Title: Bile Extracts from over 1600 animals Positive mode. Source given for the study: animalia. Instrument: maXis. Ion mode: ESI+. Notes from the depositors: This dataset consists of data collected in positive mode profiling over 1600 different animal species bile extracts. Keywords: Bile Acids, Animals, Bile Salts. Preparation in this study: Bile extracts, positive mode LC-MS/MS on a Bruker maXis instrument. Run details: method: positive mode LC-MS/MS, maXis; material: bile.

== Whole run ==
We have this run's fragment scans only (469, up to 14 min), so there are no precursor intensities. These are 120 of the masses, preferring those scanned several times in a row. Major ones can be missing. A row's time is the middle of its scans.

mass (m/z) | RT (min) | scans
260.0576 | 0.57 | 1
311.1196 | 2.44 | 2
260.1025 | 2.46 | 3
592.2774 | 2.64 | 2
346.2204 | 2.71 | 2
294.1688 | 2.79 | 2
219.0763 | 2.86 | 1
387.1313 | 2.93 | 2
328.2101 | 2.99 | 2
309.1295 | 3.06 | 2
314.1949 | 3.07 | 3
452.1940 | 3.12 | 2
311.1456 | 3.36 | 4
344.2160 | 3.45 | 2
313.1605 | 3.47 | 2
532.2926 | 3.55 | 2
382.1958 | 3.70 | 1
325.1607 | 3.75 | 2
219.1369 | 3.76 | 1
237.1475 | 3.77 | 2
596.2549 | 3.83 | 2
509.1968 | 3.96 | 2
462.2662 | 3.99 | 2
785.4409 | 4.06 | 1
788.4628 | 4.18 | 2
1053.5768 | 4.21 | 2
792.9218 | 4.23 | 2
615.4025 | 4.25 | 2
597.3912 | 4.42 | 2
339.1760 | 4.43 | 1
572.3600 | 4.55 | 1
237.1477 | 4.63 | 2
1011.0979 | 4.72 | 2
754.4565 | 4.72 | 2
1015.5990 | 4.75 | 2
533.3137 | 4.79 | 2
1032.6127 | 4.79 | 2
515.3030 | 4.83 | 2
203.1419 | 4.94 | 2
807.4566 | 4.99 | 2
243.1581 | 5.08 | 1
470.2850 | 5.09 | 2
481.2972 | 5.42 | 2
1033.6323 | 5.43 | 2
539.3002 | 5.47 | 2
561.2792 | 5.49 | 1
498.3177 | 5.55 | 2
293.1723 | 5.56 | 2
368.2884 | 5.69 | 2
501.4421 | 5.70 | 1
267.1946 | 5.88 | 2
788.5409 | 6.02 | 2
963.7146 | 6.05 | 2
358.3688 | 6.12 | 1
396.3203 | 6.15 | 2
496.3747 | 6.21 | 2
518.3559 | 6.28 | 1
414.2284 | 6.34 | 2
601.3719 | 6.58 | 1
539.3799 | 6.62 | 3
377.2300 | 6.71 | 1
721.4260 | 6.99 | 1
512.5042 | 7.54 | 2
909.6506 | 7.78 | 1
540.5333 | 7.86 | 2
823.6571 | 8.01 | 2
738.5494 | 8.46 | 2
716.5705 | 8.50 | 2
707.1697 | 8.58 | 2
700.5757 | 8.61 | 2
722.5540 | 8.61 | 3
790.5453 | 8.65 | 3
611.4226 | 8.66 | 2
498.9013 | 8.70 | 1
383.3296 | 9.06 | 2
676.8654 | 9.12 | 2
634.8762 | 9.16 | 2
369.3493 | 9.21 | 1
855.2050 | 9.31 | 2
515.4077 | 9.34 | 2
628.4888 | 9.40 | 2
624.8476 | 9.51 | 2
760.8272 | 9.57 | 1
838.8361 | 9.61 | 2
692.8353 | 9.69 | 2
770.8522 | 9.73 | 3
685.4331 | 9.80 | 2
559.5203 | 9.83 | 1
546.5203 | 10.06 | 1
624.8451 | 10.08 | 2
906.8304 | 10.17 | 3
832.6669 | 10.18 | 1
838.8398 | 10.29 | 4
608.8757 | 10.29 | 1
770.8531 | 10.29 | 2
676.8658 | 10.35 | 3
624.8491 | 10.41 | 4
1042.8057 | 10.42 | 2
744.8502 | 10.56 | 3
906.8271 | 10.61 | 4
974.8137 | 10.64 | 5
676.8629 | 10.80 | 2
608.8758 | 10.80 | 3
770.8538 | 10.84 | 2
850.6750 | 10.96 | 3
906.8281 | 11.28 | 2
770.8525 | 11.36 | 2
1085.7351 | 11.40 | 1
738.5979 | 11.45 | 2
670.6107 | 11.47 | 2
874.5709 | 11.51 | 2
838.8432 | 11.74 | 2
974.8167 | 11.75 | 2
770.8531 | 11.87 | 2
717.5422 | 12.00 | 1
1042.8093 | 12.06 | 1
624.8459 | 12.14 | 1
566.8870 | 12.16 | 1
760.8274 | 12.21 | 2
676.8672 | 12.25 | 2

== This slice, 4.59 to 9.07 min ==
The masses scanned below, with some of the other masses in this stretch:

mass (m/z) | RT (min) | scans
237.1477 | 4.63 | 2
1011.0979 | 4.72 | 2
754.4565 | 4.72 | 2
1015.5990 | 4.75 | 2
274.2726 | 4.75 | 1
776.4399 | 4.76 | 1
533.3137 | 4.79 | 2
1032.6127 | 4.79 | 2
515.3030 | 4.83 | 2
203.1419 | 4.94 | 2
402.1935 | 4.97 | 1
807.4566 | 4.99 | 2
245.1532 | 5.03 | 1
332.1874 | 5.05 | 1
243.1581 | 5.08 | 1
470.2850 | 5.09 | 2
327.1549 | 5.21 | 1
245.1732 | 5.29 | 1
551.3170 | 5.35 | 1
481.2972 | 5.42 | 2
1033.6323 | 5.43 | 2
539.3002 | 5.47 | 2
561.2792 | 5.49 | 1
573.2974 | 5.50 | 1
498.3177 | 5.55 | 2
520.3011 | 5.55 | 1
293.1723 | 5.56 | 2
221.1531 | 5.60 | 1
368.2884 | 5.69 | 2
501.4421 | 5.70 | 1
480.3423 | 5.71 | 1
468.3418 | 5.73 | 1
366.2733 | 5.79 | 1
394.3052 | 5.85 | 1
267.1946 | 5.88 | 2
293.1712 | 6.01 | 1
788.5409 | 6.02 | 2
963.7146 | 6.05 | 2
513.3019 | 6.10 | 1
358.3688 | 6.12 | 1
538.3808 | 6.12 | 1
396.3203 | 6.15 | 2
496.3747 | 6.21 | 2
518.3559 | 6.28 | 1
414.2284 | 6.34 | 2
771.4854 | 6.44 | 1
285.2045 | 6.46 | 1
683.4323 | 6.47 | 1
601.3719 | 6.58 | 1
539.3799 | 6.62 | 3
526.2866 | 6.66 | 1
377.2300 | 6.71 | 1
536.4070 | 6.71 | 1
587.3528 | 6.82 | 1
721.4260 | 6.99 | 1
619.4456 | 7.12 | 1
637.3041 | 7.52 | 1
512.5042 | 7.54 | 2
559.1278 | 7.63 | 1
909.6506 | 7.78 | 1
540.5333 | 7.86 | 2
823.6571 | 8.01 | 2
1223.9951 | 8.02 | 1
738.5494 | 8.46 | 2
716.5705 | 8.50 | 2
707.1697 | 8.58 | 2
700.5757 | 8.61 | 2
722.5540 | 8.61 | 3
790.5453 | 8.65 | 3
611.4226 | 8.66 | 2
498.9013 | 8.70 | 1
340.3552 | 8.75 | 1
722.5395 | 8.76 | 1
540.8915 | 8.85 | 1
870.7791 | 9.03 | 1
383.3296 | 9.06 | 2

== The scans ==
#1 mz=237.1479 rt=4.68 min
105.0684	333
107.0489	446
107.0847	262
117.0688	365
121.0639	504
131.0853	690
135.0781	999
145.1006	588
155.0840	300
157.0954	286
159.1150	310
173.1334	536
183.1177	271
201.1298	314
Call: Composition C14H21O3+; not identified further.

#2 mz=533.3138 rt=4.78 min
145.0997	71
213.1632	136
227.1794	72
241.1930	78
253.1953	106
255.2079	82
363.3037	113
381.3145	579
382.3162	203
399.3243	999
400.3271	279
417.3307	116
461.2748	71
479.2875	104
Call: Composition C27H49O8S+; not identified further. This scan alone may not settle the call. Much of the strong signal is not assigned to this ion.

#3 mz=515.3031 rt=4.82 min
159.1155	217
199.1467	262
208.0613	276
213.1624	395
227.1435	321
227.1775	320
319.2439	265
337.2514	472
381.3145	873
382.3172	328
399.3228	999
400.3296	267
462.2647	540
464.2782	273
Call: Composition C27H47O7S+; not identified further. Confidence 1.00. Likely class: Steroids and steroid derivatives.

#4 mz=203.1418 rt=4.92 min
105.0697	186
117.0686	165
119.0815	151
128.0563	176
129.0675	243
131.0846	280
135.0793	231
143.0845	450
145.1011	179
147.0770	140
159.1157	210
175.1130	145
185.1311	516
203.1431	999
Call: Composition C14H19O+; not identified further. Confidence 0.99.

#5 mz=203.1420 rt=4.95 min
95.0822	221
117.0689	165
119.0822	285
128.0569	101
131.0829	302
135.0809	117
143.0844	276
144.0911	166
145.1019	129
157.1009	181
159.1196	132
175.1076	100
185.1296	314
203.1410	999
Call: Neutral losses: C2H6O to 157.1009. Tentative composition C14H19O+.

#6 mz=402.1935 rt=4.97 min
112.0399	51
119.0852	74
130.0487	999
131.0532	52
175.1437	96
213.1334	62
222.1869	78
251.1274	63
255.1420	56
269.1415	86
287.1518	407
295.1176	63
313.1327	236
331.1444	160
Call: By mass alone: 119.0852 C9H11+, 112.0399 C5H6NO2+.

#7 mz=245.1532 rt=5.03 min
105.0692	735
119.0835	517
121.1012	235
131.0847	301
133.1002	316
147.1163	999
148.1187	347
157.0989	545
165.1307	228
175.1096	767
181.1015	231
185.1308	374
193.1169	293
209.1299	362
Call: Composition C16H21O2+; not identified further. Much of the strong signal is not assigned to this ion.

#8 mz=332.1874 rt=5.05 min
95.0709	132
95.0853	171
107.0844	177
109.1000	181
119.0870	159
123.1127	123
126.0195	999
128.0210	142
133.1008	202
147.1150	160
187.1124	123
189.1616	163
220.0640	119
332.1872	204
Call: Tentative composition C16H30NO4S+. Confidence 0.62. Likely class: Fatty Acyls.

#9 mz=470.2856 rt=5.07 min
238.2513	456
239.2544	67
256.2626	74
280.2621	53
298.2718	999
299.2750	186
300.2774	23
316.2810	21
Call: Tentative composition C21H45NO8P+. Confidence 0.53.

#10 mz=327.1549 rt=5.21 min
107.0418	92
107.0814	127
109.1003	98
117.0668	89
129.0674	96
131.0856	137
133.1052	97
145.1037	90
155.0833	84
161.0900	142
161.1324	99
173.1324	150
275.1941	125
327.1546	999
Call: Tentative composition C18H24NaO4+.

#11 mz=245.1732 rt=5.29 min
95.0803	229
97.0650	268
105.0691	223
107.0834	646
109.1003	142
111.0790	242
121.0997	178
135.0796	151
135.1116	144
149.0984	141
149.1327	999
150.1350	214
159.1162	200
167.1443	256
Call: Tentative composition C13H25O4+.

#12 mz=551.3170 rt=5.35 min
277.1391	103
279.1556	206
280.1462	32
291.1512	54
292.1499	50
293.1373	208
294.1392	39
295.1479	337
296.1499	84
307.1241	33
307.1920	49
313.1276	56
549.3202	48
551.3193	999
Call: No confident match or formula.

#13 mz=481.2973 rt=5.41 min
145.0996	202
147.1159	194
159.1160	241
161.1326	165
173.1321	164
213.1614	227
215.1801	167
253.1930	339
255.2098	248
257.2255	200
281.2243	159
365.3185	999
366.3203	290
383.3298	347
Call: Ion C27H45O5S+, likely [M+H-2H2O]+ of C27H48O7S; structure open. Confidence 0.82. Likely class: Steroids and steroid derivatives.

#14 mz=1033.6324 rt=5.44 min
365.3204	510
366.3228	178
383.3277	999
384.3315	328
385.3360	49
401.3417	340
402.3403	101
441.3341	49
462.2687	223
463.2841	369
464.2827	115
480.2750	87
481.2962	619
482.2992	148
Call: Elutes with scan 13, and the two masses fit one molecule, C27H48O7S, as [M+H-2H2O]+ there and [2M+H]+ here. The ion is then C54H97O14S2+.

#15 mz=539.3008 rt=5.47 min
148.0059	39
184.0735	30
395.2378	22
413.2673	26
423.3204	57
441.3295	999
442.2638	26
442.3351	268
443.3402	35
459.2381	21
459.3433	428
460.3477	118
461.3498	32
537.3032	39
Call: Neutral losses: SO3 to 459.3433. Composition C27H48NaO7S+; not identified further. This scan alone may not settle the call.

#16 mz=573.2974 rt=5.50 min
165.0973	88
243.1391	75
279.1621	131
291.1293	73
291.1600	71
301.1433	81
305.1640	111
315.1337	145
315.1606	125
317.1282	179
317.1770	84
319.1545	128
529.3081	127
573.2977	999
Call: Neutral losses: CO2 to 529.3081.

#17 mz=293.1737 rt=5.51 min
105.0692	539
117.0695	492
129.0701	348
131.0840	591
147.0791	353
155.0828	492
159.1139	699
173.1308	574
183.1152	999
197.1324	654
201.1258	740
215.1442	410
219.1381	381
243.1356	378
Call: Composition C17H25O4+; not identified further. Confidence 0.98.

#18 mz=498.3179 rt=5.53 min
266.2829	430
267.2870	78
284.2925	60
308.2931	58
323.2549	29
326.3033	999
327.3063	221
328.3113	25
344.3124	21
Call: Ion C23H49NO8P+, likely [M+H]+ of C23H48NO8P; structure open. Confidence 0.94.

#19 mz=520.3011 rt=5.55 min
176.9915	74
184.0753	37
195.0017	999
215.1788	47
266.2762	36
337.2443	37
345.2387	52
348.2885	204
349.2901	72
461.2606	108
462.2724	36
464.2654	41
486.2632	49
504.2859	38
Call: Elutes with scan 18, and together they fit one molecule, C23H48NO8P, as [M+H]+ there and [M+Na]+ here. So this ion is probably C23H48NNaO8P+.

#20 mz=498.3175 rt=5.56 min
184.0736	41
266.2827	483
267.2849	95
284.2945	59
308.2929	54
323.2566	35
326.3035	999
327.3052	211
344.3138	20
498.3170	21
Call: Ion C23H49NO8P+, likely [M+H]+ of C23H48NO8P; structure open. Confidence 0.94.

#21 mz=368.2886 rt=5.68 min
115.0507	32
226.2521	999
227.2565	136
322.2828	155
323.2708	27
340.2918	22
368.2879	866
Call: Neutral losses: CH2O2 to 322.2828. Tentative formulas, best first: C20H38N3O3+, score 0.42.

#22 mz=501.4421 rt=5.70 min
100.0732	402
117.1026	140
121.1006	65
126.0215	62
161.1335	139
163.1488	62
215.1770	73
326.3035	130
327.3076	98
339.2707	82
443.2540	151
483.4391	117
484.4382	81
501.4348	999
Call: By mass alone: 163.1488 C12H19+, 121.1006 C9H13+, 117.1026 C5H13N2O+.

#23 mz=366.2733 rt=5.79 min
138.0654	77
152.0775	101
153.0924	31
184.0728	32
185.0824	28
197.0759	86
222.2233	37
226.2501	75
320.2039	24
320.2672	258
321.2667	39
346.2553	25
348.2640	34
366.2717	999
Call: Neutral losses: H2O to 348.2640, CH2O2 to 320.2672. By mass alone: 138.0654 C6H8N3O+.

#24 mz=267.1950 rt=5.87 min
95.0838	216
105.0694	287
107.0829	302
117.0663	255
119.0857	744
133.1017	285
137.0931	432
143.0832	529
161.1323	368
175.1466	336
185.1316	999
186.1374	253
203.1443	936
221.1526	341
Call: Neutral losses: C2H6O to 221.1526. Tentative composition C16H27O3+. Another ion of the same compound would help confirm this.

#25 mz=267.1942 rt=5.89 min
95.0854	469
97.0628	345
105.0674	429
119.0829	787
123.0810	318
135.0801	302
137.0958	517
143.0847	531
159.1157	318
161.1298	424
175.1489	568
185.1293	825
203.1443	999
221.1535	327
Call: Neutral losses: C2H6O to 221.1535. Tentative composition C16H27O3+. This scan alone may not settle the call. Much of the strong signal is not assigned to this ion.

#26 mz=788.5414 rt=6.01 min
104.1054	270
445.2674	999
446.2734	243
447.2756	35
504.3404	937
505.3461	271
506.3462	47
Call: Tentative composition C42H79NO10P+.

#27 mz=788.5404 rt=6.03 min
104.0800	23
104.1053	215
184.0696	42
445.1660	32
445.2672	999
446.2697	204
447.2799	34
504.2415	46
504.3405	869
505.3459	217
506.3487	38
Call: Tentative composition C42H79NO10P+.

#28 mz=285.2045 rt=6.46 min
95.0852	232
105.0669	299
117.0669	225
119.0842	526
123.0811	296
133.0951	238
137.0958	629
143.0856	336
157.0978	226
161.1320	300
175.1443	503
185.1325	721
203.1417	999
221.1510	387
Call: Ion C16H29O4+, likely [M+H]+ of C16H28O4; structure open. Confidence 0.76.
Ranked candidates for C16H28O4 [M+H]+:
  methyl 4-[4-(4-methoxy-4-oxobutyl)cyclohexyl]butanoate, COC(=O)CCCC1CCC(CCCC(=O)OC)CC1, p=0.10
  other, p=0.90

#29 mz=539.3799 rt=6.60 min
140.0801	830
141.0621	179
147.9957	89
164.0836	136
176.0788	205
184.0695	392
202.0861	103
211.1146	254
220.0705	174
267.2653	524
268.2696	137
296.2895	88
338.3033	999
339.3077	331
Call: Composition C26H56N2O7P+; not identified further. This scan alone may not settle the call.

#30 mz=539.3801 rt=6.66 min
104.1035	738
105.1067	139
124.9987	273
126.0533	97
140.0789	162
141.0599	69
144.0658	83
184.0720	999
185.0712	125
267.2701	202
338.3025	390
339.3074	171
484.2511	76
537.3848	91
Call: Composition C26H56N2O7P+; not identified further. Confidence 0.97.

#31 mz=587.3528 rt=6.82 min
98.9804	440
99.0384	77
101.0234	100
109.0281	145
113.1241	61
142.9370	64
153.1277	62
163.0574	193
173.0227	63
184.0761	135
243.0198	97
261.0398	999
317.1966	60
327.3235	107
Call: [M+H]+ of C34H50O8, probably Cc1cc(CCC(=O)OCCOCCOCCOC(=O)CCc2cc(C)c(O)c(C(C)(C)C)c2)cc(C(C)(C)C)c1O. This scan alone may not settle the call. Confidence 0.73.
Ranked candidates for C34H50O8 [M+H]+:
  Cc1cc(CCC(=O)OCCOCCOCCOC(=O)CCc2cc(C)c(O)c(C(C)(C)C)c2)cc(C(C)(C)C)c1O, p=0.73
  other, p=0.27

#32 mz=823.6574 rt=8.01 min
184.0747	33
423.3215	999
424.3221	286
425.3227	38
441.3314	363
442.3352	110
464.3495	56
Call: Composition C54H88NaO4+; not identified further. Confidence 0.94. Likely class: Steroids and steroid derivatives.

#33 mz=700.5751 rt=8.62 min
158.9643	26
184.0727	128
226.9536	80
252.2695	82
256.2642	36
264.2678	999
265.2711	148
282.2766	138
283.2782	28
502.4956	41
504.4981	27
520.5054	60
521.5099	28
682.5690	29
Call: C40H77NO8, [M+H]+: HexCer 18:1;O2/16:0 or an isomer (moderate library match). Belongs to hexosylceramide.

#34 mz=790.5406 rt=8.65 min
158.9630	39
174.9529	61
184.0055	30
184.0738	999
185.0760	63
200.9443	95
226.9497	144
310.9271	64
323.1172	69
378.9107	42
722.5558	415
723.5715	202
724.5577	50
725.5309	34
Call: Precursor ion composition C45H77NO8P+; no structure assigned.

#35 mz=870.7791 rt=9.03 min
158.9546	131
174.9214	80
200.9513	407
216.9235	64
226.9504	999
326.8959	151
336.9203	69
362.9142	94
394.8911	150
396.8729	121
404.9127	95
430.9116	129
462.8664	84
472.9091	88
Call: Tentative composition C52H104NO8+. Another ion of the same compound would help confirm this. Much of the strong signal is not assigned to this ion.

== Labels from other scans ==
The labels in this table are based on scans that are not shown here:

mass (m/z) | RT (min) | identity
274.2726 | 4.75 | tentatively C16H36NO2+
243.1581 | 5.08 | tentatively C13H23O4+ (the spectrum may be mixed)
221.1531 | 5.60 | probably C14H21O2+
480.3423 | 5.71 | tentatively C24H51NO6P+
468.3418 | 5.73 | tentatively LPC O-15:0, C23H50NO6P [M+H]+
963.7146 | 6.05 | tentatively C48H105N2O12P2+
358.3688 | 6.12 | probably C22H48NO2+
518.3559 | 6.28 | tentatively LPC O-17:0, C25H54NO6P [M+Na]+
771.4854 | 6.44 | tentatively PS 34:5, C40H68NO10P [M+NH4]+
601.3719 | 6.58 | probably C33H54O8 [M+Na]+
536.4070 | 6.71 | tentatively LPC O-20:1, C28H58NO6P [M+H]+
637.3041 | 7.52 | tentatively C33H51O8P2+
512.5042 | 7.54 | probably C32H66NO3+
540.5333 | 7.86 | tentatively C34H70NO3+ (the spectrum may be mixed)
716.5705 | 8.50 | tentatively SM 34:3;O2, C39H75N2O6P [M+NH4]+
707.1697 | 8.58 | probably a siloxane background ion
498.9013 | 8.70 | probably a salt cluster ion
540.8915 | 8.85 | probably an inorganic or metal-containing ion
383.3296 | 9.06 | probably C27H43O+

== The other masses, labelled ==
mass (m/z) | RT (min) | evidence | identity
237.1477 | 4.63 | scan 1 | probably C14H21O3+
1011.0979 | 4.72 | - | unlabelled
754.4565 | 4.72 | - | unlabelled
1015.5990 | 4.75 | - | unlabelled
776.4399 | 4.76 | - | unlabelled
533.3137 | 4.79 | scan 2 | probably C27H49O8S+ (the spectrum may be mixed)
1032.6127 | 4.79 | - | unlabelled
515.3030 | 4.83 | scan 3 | C27H47O7S+
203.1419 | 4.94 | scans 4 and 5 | C14H19O+
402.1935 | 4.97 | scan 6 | unlabelled
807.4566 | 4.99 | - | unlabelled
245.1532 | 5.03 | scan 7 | probably C16H21O2+ (the spectrum may be mixed)
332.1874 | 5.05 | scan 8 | tentatively C16H30NO4S+
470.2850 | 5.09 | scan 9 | tentatively C21H45NO8P+
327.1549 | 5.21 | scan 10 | tentatively C18H24NaO4+
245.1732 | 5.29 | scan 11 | tentatively C13H25O4+
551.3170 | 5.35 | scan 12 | unlabelled
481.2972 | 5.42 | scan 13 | probably C27H48O7S [M+H-2H2O]+
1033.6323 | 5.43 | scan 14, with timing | probably [2M+H]+ of the molecule that gives 481.2972 (C27H48O7S)
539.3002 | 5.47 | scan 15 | probably C27H48NaO7S+
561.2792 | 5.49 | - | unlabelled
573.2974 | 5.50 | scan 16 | unlabelled
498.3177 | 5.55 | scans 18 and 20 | probably C23H48NO8P [M+H]+
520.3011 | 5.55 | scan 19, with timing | probably [M+Na]+ of the molecule that gives 498.3177 (C23H48NO8P)
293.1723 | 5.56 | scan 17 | C17H25O4+
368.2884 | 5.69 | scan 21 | unlabelled
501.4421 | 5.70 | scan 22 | unlabelled
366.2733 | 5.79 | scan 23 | unlabelled
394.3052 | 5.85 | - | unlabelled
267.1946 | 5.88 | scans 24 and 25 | tentatively C16H27O3+
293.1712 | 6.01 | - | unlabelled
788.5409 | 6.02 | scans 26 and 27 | tentatively C42H79NO10P+
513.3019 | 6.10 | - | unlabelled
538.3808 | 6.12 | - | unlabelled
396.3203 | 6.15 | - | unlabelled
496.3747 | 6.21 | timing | probably [M+H]+ of the molecule that gives 518.3559 (tentatively LPC O-17:0)
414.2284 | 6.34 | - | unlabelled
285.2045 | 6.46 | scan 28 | probably C16H28O4 [M+H]+
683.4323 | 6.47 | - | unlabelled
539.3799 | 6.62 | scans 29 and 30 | probably C26H56N2O7P+
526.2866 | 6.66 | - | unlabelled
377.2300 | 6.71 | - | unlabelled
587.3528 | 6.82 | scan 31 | likely Cc1cc(CCC(=O)OCCOCCOCCOC(=O)CCc2cc(C)c(O)c(C(C)(C)C)c2)cc(C(C)(C)C)c1O, C34H50O8 [M+H]+, usually a lab contaminant
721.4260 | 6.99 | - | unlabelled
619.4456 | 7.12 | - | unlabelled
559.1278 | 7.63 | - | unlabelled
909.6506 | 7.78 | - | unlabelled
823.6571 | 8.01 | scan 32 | C54H88NaO4+
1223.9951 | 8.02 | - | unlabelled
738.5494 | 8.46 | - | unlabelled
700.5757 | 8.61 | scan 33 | tentatively HexCer 18:1;O2/16:0 or an isomer, C40H77NO8 [M+H]+
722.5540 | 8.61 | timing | probably [M+Na]+ of the molecule that gives 700.5757 (tentatively HexCer 18:1;O2/16:0 or an isomer)
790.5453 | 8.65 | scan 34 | C45H77NO8P+
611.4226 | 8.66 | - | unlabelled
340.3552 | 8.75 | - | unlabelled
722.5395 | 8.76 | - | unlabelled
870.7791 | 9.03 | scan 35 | tentatively C52H104NO8+ (the spectrum may be mixed)

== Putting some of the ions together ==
- At 5.42 min, 2 masses probably come from one molecule, C27H48O7S: 481.2972 [M+H-2H2O]+ and 1033.6323 [2M+H]+.
- At 5.55 min, 2 masses probably come from one molecule, C23H48NO8P: 498.3177 [M+H]+ and 520.3011 [M+Na]+.
- At 6.28 min, 2 masses probably come from one molecule, tentatively LPC O-17:0 (C25H54NO6P): 518.3559 [M+Na]+ and 496.3747 [M+H]+.
- At 8.61 min, 2 masses probably come from one molecule, tentatively HexCer 18:1;O2/16:0 or an isomer (C40H77NO8): 700.5757 [M+H]+ and 722.5540 [M+Na]+.